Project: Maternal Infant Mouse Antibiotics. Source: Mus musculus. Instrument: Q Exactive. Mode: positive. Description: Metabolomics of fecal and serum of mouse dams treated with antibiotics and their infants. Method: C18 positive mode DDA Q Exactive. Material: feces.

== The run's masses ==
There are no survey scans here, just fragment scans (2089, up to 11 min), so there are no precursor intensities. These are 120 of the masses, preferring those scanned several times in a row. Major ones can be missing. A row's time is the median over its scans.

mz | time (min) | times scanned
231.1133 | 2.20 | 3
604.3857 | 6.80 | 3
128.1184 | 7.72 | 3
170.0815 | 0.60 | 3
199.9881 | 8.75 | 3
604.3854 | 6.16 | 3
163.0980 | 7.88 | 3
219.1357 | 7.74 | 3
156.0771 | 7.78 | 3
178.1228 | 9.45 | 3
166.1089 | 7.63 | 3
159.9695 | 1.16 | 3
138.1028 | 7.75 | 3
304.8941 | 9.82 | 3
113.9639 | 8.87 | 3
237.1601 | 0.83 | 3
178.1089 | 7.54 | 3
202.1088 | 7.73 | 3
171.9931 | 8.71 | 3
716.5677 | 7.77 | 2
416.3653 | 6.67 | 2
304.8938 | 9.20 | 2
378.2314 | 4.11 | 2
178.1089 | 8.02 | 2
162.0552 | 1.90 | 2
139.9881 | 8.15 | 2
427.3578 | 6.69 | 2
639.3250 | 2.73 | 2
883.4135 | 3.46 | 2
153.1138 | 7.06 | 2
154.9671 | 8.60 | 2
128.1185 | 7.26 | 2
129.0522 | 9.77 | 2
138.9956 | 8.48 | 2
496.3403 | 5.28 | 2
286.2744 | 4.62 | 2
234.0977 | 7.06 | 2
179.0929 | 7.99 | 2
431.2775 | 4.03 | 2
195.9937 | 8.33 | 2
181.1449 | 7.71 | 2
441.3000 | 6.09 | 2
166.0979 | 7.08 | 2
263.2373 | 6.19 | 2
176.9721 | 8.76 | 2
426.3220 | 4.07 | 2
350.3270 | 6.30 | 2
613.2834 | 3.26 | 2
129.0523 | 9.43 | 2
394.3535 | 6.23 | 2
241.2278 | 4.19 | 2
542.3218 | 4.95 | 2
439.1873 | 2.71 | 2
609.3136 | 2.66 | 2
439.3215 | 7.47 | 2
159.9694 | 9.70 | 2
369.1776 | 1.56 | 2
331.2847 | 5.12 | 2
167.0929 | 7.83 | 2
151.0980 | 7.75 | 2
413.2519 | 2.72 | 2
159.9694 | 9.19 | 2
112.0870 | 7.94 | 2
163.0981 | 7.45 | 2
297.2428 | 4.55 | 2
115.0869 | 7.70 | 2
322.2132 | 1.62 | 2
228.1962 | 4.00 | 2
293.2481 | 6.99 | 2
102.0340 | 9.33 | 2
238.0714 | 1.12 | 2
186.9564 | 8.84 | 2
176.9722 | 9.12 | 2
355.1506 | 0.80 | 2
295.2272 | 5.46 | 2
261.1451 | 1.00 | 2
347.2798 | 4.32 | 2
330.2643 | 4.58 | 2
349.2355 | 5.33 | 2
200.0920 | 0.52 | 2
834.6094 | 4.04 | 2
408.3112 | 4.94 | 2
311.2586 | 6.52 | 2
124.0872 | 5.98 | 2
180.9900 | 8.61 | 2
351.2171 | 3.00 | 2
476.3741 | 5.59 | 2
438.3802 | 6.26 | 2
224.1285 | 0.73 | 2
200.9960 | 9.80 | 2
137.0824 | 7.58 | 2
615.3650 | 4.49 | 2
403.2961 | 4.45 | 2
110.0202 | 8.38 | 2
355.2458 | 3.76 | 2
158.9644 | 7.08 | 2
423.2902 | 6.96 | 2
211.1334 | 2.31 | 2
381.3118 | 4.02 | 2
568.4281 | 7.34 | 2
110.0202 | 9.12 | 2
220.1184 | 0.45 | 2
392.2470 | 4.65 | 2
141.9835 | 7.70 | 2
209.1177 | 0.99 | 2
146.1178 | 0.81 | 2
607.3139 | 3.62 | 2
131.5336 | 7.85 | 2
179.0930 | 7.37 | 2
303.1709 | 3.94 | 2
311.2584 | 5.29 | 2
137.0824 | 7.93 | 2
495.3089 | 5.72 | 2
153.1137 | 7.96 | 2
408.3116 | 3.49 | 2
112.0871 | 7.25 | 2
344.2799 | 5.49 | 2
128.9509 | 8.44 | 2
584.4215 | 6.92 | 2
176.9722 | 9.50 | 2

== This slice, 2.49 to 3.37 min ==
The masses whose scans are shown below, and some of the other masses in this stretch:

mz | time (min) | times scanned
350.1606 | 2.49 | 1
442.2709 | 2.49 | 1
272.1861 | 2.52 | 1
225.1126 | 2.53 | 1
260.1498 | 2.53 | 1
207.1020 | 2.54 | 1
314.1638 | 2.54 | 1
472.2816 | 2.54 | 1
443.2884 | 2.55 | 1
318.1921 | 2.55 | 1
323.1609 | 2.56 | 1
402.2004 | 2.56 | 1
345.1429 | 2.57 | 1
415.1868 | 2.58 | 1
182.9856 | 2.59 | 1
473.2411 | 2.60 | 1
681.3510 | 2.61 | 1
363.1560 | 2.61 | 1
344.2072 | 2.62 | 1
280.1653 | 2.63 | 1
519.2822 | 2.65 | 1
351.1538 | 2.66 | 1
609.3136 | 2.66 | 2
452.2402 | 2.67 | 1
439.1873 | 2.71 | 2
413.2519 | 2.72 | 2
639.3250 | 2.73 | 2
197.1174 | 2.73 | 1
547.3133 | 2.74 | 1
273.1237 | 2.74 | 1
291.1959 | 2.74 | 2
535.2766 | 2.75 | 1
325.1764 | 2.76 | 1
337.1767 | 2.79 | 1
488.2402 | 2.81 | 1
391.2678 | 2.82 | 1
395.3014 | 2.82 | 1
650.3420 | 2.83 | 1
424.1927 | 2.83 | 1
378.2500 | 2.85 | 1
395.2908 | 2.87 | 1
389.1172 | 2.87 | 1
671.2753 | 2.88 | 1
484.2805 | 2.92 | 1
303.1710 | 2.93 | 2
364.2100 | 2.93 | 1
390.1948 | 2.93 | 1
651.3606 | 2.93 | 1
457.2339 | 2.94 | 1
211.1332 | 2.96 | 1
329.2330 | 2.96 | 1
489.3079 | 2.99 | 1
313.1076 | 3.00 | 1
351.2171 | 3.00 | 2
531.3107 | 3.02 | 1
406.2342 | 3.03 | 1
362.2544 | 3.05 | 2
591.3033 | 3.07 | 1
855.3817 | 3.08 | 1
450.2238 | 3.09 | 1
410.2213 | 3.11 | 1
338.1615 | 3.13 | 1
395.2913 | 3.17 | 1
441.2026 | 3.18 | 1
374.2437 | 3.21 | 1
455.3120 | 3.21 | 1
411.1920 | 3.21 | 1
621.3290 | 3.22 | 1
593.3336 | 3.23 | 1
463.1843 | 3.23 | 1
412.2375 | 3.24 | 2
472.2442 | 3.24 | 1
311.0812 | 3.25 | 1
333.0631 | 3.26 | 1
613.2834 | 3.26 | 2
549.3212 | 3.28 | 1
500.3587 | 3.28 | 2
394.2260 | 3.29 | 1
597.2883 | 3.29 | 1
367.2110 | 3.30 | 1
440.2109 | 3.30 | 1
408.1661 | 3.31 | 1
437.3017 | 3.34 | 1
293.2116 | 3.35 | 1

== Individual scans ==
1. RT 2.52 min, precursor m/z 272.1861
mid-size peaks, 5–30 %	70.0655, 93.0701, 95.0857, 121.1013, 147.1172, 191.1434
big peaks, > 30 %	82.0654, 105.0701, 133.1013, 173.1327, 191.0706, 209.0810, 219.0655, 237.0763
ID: Ion formula probably C14H26NO4+. (p = 0.70).
Fragment ions:
191.1434 C13H19O+
173.1327 C13H17+
147.1172 C11H15+
133.1013 C10H13+
105.0701 C8H9+
95.0857 C7H11+ (C7H15NO4 lost)
93.0701 C7H9+ (C7H17NO4 lost)

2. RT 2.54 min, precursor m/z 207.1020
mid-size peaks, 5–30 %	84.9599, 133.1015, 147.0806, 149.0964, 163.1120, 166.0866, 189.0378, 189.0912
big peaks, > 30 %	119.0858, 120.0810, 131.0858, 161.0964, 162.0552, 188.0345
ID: Neutral losses: H2O to 189.0912, CO2 to 163.1120, CH2O2 to 161.0964, C2H2O3 to 133.1015. Small ions: 166.0866 C9H12NO2+, 163.1120 C11H15O+, 149.0964 C10H13O+, 133.1015 C10H13+, 131.0858 C10H11+, 119.0858 C9H11+. Formula: undetermined. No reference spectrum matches.

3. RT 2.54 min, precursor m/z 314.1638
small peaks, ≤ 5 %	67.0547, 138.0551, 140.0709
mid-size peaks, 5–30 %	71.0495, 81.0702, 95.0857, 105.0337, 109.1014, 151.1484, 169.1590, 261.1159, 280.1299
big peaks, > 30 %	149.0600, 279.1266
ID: Neutral losses: H2O + NH3 to 279.1266. Small ions: 169.1590 C11H21O+, 151.1484 C11H19+, 109.1014 C8H13+, 95.0857 C7H11+, 81.0702 C6H9+, 71.0495 C4H7O+. Formula candidates: C12H28NO6S+, score 0.12. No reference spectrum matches.

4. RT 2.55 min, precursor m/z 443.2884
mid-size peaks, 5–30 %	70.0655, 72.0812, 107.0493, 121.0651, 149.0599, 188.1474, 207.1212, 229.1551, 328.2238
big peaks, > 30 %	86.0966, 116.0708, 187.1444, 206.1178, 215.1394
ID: Likely formula C21H38N4O6 ([M+H]+, ion C21H39N4O6+). (p = 0.79).
Fragment ions:
328.2238 C16H30N3O4+ (C5H9NO2 lost)
229.1551 C11H21N2O3+
215.1394 C10H19N2O3+
206.1178 C12H16NO2+
187.1444 C9H19N2O2+
149.0599 C9H9O2+
121.0651 C8H9O+
116.0708 C5H10NO2+
107.0493 C7H7O+
86.0966 C5H12N+
72.0812 C4H10N+
70.0655 C4H8N+

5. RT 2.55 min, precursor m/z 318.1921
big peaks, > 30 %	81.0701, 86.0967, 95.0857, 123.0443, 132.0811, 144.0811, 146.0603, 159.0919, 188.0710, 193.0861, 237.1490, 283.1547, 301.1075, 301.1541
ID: Neutral losses: H2O + NH3 to 283.1547. Small ions: 159.0919 C10H11N2+, 95.0857 C7H11+, 86.0967 C5H12N+, 81.0701 C6H9+. Formula: undetermined. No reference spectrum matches.

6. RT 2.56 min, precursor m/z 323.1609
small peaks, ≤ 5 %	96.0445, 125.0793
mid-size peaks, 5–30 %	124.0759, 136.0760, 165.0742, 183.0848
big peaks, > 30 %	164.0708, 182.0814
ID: Ion formula probably C16H23N2O5+. (p = 0.51).
Fragment ions:
182.0814 C9H12NO3+ (C7H11NO2 lost)
164.0708 C9H10NO2+ (C7H13NO3 lost)
136.0760 C8H10NO+ (C8H13NO4 lost)
124.0759 C7H10NO+ (C9H13NO4 lost)

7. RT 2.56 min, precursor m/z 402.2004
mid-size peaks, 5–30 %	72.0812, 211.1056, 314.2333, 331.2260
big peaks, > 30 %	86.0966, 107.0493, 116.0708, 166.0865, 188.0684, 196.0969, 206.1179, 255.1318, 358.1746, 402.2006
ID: [M+Na]+ of C19H29N3O5; a weak lead is Ile-Thr-Phe, CCC(C)C(N)C(=O)NC(C(=O)NC(Cc1ccccc1)C(=O)O)C(C)O or something close to it. (p = 0.51).
Fragment ions:
402.2006 C19H29N3NaO5+ precursor
358.1746 C17H25N3NaO4+ (C2H4O lost)
255.1318 C10H20N2NaO4+ (C9H9NO lost)
211.1056 C8H16N2NaO3+ (C11H13NO2 lost)
206.1179 C12H16NO2+ (C7H13N2NaO3 lost)
196.0969 C10H14NO3+
188.0684 C9H11NNaO2+
166.0865 C9H12NO2+
116.0708 C5H10NO2+
107.0493 C7H7O+
86.0966 C5H12N+
72.0812 C4H10N+

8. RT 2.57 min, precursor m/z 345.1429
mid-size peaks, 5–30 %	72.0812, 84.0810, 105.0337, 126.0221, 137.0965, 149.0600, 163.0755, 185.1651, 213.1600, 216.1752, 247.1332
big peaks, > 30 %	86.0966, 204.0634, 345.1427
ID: Ion formula probably C16H22N2NaO5+. Another ion of the same compound would help confirm this. (p = 0.90).
Fragment ions:
345.1427 C16H22N2NaO5+ precursor
247.1332 C15H19O3+ (CH3N2NaO2 lost)
204.0634 C9H11NNaO3+ (C7H11NO2 lost)
163.0755 C10H11O2+ (C6H11N2NaO3 lost)
149.0600 C9H9O2+ (C7H13N2NaO3 lost)
137.0965 C9H13O+
105.0337 C7H5O+
86.0966 C5H12N+
84.0810 C5H10N+
72.0812 C4H10N+

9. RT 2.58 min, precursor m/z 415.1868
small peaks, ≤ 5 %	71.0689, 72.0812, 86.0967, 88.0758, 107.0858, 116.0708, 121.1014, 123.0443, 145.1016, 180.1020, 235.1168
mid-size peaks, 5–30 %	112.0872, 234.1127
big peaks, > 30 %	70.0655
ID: Likely formula C22H26N2O6 ([M+H]+, ion C22H27N2O6+). A better scan would help confirm this. (p = 0.84).
Fragment ions:
234.1127 C13H16NO3+ (C9H11NO3 lost)
72.0812 C4H10N+
70.0655 C4H8N+
Candidates for C22H26N2O6 [M+H]+, with the chance of each:
O=C(C=Cc1ccc(O)c(O)c1)NCCCCNC(=O)CCc1ccc(O)c(O)c1 (in silico) (18%)
something else (82%)

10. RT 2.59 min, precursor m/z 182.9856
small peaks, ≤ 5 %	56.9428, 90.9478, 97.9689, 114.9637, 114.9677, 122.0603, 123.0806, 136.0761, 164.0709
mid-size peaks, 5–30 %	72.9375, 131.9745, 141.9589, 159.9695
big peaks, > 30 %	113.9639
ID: Reads as inorganic or metal-containing ion. (p = 0.80)

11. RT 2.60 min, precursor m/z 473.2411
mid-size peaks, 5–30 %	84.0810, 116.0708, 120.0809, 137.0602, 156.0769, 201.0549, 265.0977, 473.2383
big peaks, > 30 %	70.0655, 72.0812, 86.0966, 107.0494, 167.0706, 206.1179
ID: Likely formula C24H32N4O6 ([M+H]+, ion C24H33N4O6+). A better scan would help confirm this. (p = 0.80).
Fragment ions:
473.2383 C24H33N4O6+ precursor
265.0977 C16H13N2O2+
206.1179 C12H16NO2+
201.0549 C12H9O3+
167.0706 C9H11O3+
156.0769 C6H10N3O2+
137.0602 C8H9O2+
120.0809 C8H10N+
116.0708 C5H10NO2+
107.0494 C7H7O+
86.0966 C5H12N+
84.0810 C5H10N+
72.0812 C4H10N+
70.0655 C4H8N+

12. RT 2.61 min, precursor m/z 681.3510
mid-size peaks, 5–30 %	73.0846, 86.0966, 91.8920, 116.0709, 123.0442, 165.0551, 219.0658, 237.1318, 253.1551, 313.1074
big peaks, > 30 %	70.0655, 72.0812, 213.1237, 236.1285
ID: Small ions: 123.0442 C7H7O2+, 116.0709 C5H10NO2+, 86.0966 C5H12N+, 72.0812 C4H10N+, 70.0655 C4H8N+. Formula: undetermined. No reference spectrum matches.

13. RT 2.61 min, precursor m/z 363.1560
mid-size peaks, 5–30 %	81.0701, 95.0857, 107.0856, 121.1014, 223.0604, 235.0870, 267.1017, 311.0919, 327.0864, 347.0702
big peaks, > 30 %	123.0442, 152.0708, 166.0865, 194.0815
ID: Formula candidates: C18H23N2O6+, score 0.88. Top candidate: [M+H]+ of C18H22N2O6. Under C18H23N2O6+: fragments: 267.1017 C17H15O3+, 235.0870 C15H11N2O+, 223.0604 C11H11O5+, 194.0815 C10H12NO3+, 166.0865 C9H12NO2+, 152.0708 C8H10NO2+, 123.0442 C7H7O2+, 107.0856 C8H11+, 95.0857 C7H11+, 81.0701 C6H9+. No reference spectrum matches.

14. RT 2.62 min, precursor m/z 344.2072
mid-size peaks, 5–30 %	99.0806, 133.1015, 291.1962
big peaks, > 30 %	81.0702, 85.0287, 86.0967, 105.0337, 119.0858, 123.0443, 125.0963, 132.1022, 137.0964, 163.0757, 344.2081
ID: Tentatively the lipid CAR 10:2;O2 (C17H29NO6, [M+H]+). A better scan would help confirm this. (p = 0.66).
Fragment ions:
344.2081 C17H30NO6+ precursor
163.0757 C10H11O2+
137.0964 C9H13O+
133.1015 C10H13+
132.1022 C6H14NO2+
125.0963 C8H13O+
123.0443 C7H7O2+
119.0858 C9H11+
105.0337 C7H5O+
99.0806 C6H11O+
86.0967 C5H12N+
85.0287 C4H5O2+
81.0702 C6H9+

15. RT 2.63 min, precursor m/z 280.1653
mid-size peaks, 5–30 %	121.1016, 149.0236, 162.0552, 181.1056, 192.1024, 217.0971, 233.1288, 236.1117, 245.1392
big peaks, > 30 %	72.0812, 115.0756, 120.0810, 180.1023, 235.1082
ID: Neutral losses: C2H7N to 235.1082. Small ions: 120.0810 C8H10N+, 115.0756 C6H11O2+, 72.0812 C4H10N+. Formula candidates: C14H22N3O3+, score 0.26. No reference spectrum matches.

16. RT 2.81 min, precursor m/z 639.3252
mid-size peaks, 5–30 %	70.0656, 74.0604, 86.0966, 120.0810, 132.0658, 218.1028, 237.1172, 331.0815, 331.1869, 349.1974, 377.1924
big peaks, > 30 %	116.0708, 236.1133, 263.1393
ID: Likely formula C30H46N4O11 ([M+H]+, ion C30H47N4O11+). (p = 0.98). Class: Carboxylic acids and derivatives.
Fragment ions:
377.1924 C16H29N2O8+
349.1974 C15H29N2O7+
331.1869 C15H27N2O6+
331.0815 C17H15O7+
263.1393 C14H19N2O3+
236.1133 C9H18NO6+
218.1028 C9H16NO5+
132.0658 C5H10NO3+
120.0810 C8H10N+
116.0708 C5H10NO2+
86.0966 C5H12N+
74.0604 C3H8NO+
70.0656 C4H8N+
Candidates for C30H46N4O11 [M+H]+, with the chance of each:
CC(C)CC(NC(=O)C(NCC(=O)C(O)C(O)C(O)CO)C(C)O)C(=O)NC(Cc1ccccc1)C(=O)N1CCCC1C(=O)O (in silico) (7%)
CCC(C)C(NC(=O)C(NCC(=O)C(O)C(O)C(O)CO)C(C)O)C(=O)NC(Cc1ccccc1)C(=O)N1CCCC1C(=O)O (in silico) (7%)
something else (86%)

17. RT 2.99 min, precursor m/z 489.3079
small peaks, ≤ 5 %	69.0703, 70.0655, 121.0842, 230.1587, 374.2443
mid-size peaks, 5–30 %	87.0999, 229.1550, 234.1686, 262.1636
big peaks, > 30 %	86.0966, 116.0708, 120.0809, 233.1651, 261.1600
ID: Likely formula C26H40N4O5 ([M+H]+, ion C26H41N4O5+). (p = 0.99). Class: Polypeptides.
Fragment ions:
374.2443 C21H32N3O3+ (C5H9NO2 lost)
261.1600 C15H21N2O2+
233.1651 C14H21N2O+
229.1550 C11H21N2O3+
120.0809 C8H10N+
116.0708 C5H10NO2+
86.0966 C5H12N+
70.0655 C4H8N+
Candidates for C26H40N4O5 [M+H]+, with the chance of each:
CCC(C)C(N)C(=O)NC(Cc1ccccc1)C(=O)NC(C(=O)N1CCCC1C(=O)O)C(C)CC (in silico) (9%)
CCC(C)C(N)C(=O)NC(Cc1ccccc1)C(=O)NC(CC(C)C)C(=O)N1CCCC1C(=O)O (in silico) (3%)
CCC(C)C(NC(=O)C(Cc1ccccc1)NC(=O)C(N)CC(C)C)C(=O)N1CCCC1C(=O)O (in silico) (3%)
something else (85%)

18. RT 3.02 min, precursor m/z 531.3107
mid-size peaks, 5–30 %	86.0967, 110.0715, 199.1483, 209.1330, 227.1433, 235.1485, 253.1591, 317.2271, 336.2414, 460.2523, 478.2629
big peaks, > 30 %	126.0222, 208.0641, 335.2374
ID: Ion formula probably C26H47N2O7S+. (p = 0.67). Class: Steroids and steroid derivatives.
Fragment ions:
478.2629 C26H40NO5S+ (2 H2O + NH3 lost)
460.2523 C26H38NO4S+
227.1433 C16H19O+
208.0641 C7H14NO4S+
199.1483 C15H19+
126.0222 C2H8NO3S+
86.0967 C5H12N+
Candidates for C26H43NO7S [M+NH4]+, with the chance of each:
CC(CCC(=O)NCCS(=O)(=O)O)C1CCC2C3C(=O)C(O)C4CC(O)CCC4(C)C3CCC12C (in silico) (14%)
something else (86%)

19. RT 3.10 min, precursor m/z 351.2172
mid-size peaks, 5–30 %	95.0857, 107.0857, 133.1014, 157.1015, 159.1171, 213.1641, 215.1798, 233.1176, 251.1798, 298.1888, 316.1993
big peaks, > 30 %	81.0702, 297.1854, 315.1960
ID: Likely formula C20H30O5 ([M+H]+, ion C20H31O5+). (p = 0.96).
Fragment ions:
315.1960 C20H27O3+ (2 H2O lost)
297.1854 C20H25O2+ (3 H2O lost)
251.1798 C19H23+
233.1176 C14H17O3+ (C6H14O2 lost)
215.1798 C16H23+ (C4H8O5 lost)
213.1641 C16H21+ (C4H10O5 lost)
159.1171 C12H15+ (C8H16O5 lost)
157.1015 C12H13+ (C8H18O5 lost)
133.1014 C10H13+
107.0857 C8H11+
95.0857 C7H11+
81.0702 C6H9+

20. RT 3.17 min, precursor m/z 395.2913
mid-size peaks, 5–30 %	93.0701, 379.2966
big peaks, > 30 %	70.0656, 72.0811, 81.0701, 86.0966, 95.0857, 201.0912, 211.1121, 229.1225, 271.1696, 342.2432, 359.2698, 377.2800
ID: Ion formula probably C22H39N2O4+. (p = 0.67).
Fragment ions:
377.2800 C22H37N2O3+ (H2O lost)
359.2698 C22H35N2O2+ (2 H2O lost)
342.2432 C22H32NO2+ (2 H2O + NH3 lost)
211.1121 C15H15O+
201.0912 C13H13O2+
95.0857 C7H11+
93.0701 C7H9+
86.0966 C5H12N+
81.0701 C6H9+
72.0811 C4H10N+
70.0656 C4H8N+

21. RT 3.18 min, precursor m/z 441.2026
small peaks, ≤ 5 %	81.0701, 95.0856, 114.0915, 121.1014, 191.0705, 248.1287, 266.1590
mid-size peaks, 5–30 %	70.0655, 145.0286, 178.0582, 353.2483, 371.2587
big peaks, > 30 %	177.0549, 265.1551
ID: [M+H]+ of C24H28N2O6: Diferuloyl putrescine, COc1cc(C=CC(=O)NCCCCNC(=O)C=Cc2ccc(O)c(OC)c2)ccc1O. (p = 0.90).
Fragment ions:
265.1551 C14H21N2O3+ (piece *NCCCCNC(=O)C=Cc1ccc(O)c(OC)c1)
191.0705 C11H11O3+
177.0549 C10H9O3+ feruloyl acylium
145.0286 C9H5O2+
95.0856 C7H11+
70.0655 C4H8N+
Candidates for C24H28N2O6 [M+H]+, with the chance of each:
Diferuloyl putrescine, COc1cc(C=CC(=O)NCCCCNC(=O)C=Cc2ccc(O)c(OC)c2)ccc1O (90%)
something else (10%)

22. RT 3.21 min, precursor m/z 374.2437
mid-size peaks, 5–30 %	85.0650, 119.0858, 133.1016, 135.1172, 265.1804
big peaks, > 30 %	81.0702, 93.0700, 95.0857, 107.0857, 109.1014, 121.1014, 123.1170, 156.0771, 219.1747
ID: Small ions: 156.0771 C6H10N3O2+, 135.1172 C10H15+, 133.1016 C10H13+, 123.1170 C9H15+, 119.0858 C9H11+, 109.1014 C8H13+, 107.0857 C8H11+, 95.0857 C7H11+, 93.0700 C7H9+, 85.0650 C5H9O+, 81.0702 C6H9+. Formula candidates: C21H32N3O3+, score 0.15. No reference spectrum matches.

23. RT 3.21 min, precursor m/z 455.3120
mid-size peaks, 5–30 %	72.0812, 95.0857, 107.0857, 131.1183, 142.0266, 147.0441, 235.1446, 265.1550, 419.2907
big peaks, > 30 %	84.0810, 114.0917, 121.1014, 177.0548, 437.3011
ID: Neutral losses: H2O to 437.3011, 2 H2O to 419.2907. Small ions: 131.1183 C6H15N2O+, 114.0917 C6H12NO+, 107.0857 C8H11+, 95.0857 C7H11+, 84.0810 C5H10N+, 72.0812 C4H10N+. Formula: undetermined. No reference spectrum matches.

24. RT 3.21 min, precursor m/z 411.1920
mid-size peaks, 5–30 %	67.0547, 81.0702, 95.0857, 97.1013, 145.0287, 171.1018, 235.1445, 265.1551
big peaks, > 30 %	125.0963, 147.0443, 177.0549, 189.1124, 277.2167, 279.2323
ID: Likely formula C23H26N2O5 ([M+H]+, ion C23H27N2O5+). (p = 0.78).
Fragment ions:
265.1551 C14H21N2O3+ (C9H6O2 lost)
235.1445 C13H19N2O2+ (C10H8O3 lost)
189.1124 C9H17O4+
177.0549 C10H9O3+
171.1018 C9H15O3+
147.0443 C9H7O2+
145.0287 C9H5O2+
125.0963 C8H13O+
97.1013 C7H13+
95.0857 C7H11+
81.0702 C6H9+
67.0547 C5H7+
Candidates for C23H26N2O5 [M+H]+, with the chance of each:
COc1cc(C=CC(=O)NCCCCNC(=O)C=Cc2ccc(O)cc2)ccc1O (35%)
Coumaroyl feruloylputrescine, COc1cc(C=CC(=O)N(CCCCN)C(=O)C=Cc2ccc(O)cc2)ccc1O (8%)
something else (57%)

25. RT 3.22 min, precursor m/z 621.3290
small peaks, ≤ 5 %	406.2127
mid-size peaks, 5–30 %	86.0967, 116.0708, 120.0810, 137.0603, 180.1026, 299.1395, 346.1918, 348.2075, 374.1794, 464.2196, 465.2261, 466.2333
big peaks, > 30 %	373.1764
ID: Ion formula probably C34H45N4O7+. (p = 0.74).
Fragment ions:
466.2333 C26H32N3O5+ (C8H13NO2 lost)
464.2196 C26H30N3O5+ (C8H15NO2 lost)
406.2127 C24H28N3O3+
373.1764 C20H25N2O5+
348.2075 C22H26N3O+
346.1918 C22H24N3O+
299.1395 C17H19N2O3+
180.1026 C10H14NO2+
137.0603 C8H9O2+
120.0810 C8H10N+
116.0708 C5H10NO2+
86.0967 C5H12N+

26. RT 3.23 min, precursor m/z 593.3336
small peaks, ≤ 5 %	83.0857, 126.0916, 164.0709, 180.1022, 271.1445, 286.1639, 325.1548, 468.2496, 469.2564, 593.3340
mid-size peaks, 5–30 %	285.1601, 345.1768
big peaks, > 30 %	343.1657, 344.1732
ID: Likely formula C33H44N4O6 ([M+H]+, ion C33H45N4O6+). (p = 0.74). Class: Tetrapyrroles and derivatives.
Fragment ions:
593.3340 C33H45N4O6+ precursor
344.1732 C19H24N2O4+•
343.1657 C19H23N2O4+
285.1601 C17H21N2O2+
271.1445 C16H19N2O2+
Candidates for C33H44N4O6 [M+H]+, with the chance of each:
CCC1=C(C)C(Cc2[nH]c(C=C3N=C(CC4NC(=O)C(C)C4CC)C(C)=C3CCC(=O)O)c(CCC(=O)O)c2C)NC1=O (in silico) (16%)
something else (84%)

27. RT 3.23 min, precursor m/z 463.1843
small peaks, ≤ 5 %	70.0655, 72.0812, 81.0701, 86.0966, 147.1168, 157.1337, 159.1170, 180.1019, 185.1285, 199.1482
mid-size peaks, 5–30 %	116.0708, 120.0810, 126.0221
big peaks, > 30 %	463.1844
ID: Appears at about the same time as scan 21, and the two masses fit one molecule, C24H28N2O6, as [M+H]+ there and [M+Na]+ here. Likely Diferuloyl putrescine, COc1cc(C=CC(=O)NCCCCNC(=O)C=Cc2ccc(O)c(OC)c2)ccc1O (C24H28N2O6, [M+Na]+). (p = 0.87). Class: Cinnamic acids and derivatives. Another ion of the same compound would help confirm this.
Fragment ions:
463.1844 C24H28N2NaO6+ precursor
199.1482 C15H19+
185.1285 C9H17N2O2+
180.1019 C10H14NO2+
159.1170 C12H15+
157.1337 C8H17N2O+
147.1168 C11H15+
120.0810 C8H10N+
116.0708 C5H10NO2+
86.0966 C5H12N+
81.0701 C6H9+
72.0812 C4H10N+
70.0655 C4H8N+

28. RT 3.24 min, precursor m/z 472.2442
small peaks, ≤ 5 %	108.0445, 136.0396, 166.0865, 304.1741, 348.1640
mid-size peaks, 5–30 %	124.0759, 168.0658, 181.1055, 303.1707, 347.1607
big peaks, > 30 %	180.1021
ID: Ion formula probably C25H34N3O6+. Another ion of the same compound would help confirm this. (p = 0.60).
Fragment ions:
347.1607 C18H23N2O5+ (C7H11NO lost)
303.1707 C17H23N2O3+ (C8H11NO3 lost)
180.1021 C10H14NO2+
168.0658 C8H10NO3+
124.0759 C7H10NO+

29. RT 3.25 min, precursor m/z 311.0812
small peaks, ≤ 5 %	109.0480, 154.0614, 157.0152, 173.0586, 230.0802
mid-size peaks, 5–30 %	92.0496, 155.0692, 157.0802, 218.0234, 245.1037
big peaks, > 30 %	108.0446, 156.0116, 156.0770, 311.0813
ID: [M+H]+ of Sulfadimethoxine (C12H14N4O4S); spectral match. COc1cc(NS(=O)(=O)c2ccc(N)cc2)nc(OC)n1 Alternative with the same formula: Sulfadoxine (COc1ncnc(NS(=O)(=O)c2ccc(N)cc2)c1OC). Belongs to Benzenoids / Benzene and substituted derivatives.
Fragment ions:
311.0813 C12H15N4O4S+ precursor
245.1037 C12H13N4O2+ (H2O2S lost)
218.0234 C6H8N3O4S+ (C6H7N lost)
156.0770 C6H10N3O2+ (C6H5NO2S lost)
156.0116 C6H6NO2S+ (C6H9N3O2 lost)
154.0614 C6H8N3O2+ (C6H7NO2S lost)
108.0446 C6H6NO+
92.0496 C6H6N+

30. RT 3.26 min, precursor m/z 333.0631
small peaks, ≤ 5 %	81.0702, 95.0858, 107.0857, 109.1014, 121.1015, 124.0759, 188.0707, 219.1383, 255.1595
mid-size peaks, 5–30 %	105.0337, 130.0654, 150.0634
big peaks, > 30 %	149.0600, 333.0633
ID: Elutes with scan 29, and the two masses fit one molecule, C12H14N4O4S, as [M+H]+ there and [M+Na]+ here. Likely Sulfadimethoxine, COc1cc(NS(=O)(=O)c2ccc(N)cc2)nc(OC)n1 (C12H14N4O4S, [M+Na]+). (p = 0.74). Class: Benzene and substituted derivatives. Another ion of the same compound would help confirm this.
Fragment ions:
333.0633 C12H14N4NaO4S+ precursor
188.0707 C11H10NO2+ (CH4N3NaO2S lost)
149.0600 C9H9O2+ (C3H5N4NaO2S lost)
130.0654 C9H8N+
105.0337 C7H5O+

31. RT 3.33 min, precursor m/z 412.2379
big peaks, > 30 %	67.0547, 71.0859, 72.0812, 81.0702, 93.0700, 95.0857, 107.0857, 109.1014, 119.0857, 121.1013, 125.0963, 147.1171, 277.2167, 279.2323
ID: The ion is C18H38NO7S+. (p = 0.90).
Fragment ions:
147.1171 C11H15+
125.0963 C8H13O+
119.0857 C9H11+
109.1014 C8H13+
107.0857 C8H11+
95.0857 C7H11+
93.0700 C7H9+
81.0702 C6H9+
71.0859 C5H11+
67.0547 C5H7+

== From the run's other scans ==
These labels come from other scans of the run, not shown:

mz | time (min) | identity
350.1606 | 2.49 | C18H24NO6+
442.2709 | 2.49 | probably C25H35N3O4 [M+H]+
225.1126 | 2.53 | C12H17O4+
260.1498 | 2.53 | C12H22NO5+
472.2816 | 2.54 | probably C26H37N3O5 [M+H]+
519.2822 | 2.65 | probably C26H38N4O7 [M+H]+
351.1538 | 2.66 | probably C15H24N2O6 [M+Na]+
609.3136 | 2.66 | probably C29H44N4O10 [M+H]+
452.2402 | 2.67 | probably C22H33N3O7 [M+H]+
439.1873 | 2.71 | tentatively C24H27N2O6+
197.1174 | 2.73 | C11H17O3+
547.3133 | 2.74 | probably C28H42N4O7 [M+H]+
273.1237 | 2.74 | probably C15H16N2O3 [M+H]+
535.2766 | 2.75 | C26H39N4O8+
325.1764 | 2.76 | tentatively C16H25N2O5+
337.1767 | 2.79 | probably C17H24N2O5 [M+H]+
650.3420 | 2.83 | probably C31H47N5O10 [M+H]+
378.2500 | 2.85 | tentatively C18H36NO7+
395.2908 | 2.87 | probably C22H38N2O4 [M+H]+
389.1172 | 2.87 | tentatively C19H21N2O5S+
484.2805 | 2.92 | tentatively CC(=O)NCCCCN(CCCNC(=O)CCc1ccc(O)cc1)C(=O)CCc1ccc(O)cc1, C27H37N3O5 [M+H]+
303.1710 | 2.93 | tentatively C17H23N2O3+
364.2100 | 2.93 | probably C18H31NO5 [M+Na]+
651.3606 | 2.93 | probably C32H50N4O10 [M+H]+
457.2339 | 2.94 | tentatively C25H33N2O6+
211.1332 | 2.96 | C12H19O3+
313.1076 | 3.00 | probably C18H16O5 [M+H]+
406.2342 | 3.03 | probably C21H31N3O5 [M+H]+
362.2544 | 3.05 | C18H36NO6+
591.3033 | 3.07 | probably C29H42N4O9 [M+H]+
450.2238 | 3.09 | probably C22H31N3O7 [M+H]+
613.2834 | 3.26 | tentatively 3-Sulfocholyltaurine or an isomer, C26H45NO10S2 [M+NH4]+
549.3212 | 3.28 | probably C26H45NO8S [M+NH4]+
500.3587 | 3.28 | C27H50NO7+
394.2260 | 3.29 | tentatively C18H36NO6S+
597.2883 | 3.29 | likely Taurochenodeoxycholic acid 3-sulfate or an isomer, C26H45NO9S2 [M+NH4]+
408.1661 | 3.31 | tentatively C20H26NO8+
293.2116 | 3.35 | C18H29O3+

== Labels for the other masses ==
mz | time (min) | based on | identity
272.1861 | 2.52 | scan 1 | tentatively C14H26NO4+
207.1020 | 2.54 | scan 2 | unlabelled
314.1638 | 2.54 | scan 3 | unlabelled
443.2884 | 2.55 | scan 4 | probably C21H38N4O6 [M+H]+
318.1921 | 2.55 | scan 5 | unlabelled
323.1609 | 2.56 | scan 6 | tentatively C16H23N2O5+
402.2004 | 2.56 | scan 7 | tentatively Ile-Thr-Phe or an isomer, C19H29N3O5 [M+Na]+
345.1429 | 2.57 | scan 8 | tentatively C16H22N2NaO5+
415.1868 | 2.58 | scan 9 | probably C22H26N2O6 [M+H]+
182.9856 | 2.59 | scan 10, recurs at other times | probably an inorganic or metal-containing ion (perhaps background, or a peak's tail)
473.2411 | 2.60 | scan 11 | probably C24H32N4O6 [M+H]+
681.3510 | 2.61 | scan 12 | unlabelled
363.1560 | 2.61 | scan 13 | unlabelled
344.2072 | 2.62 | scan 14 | tentatively CAR 10:2;O2, C17H29NO6 [M+H]+
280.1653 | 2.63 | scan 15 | unlabelled
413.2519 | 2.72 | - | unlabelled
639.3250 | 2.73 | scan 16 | probably C30H46N4O11 [M+H]+
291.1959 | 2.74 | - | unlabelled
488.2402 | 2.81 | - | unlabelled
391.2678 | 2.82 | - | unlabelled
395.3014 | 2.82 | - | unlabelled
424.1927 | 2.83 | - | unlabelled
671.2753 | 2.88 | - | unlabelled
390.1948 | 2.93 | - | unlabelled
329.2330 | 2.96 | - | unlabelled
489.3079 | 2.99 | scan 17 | probably C26H40N4O5 [M+H]+
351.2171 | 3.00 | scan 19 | probably C20H30O5 [M+H]+
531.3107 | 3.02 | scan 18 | tentatively C26H47N2O7S+
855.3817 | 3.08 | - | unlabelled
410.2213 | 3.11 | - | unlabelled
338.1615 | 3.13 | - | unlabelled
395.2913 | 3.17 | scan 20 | tentatively C22H39N2O4+
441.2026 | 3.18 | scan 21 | Diferuloyl putrescine, C24H28N2O6 [M+H]+
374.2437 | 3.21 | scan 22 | unlabelled
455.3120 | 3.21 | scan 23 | unlabelled
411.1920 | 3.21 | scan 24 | probably C23H26N2O5 [M+H]+
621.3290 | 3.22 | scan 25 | tentatively C34H45N4O7+
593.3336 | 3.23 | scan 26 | probably C33H44N4O6 [M+H]+
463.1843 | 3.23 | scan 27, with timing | probably [M+Na]+ of the molecule that gives 441.2026 (Diferuloyl putrescine)
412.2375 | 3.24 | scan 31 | C18H38NO7S+
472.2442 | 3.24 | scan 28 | tentatively C25H34N3O6+
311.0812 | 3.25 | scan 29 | putatively Sulfadimethoxine or an isomer, C12H14N4O4S [M+H]+, often an added standard
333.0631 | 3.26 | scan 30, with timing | probably [M+Na]+ of the molecule that gives 311.0812 (putatively Sulfadimethoxine or an isomer), often an added standard
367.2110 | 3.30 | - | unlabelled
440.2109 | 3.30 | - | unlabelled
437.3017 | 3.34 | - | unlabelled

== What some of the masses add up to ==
- At 3.18 min, 2 masses probably come from one molecule, Diferuloyl putrescine (C24H28N2O6): 441.2026 [M+H]+ and 463.1843 [M+Na]+.
- At 3.25 min, 2 masses probably come from one molecule, putatively Sulfadimethoxine or an isomer (C12H14N4O4S), often an added standard: 311.0812 [M+H]+ and 333.0631 [M+Na]+.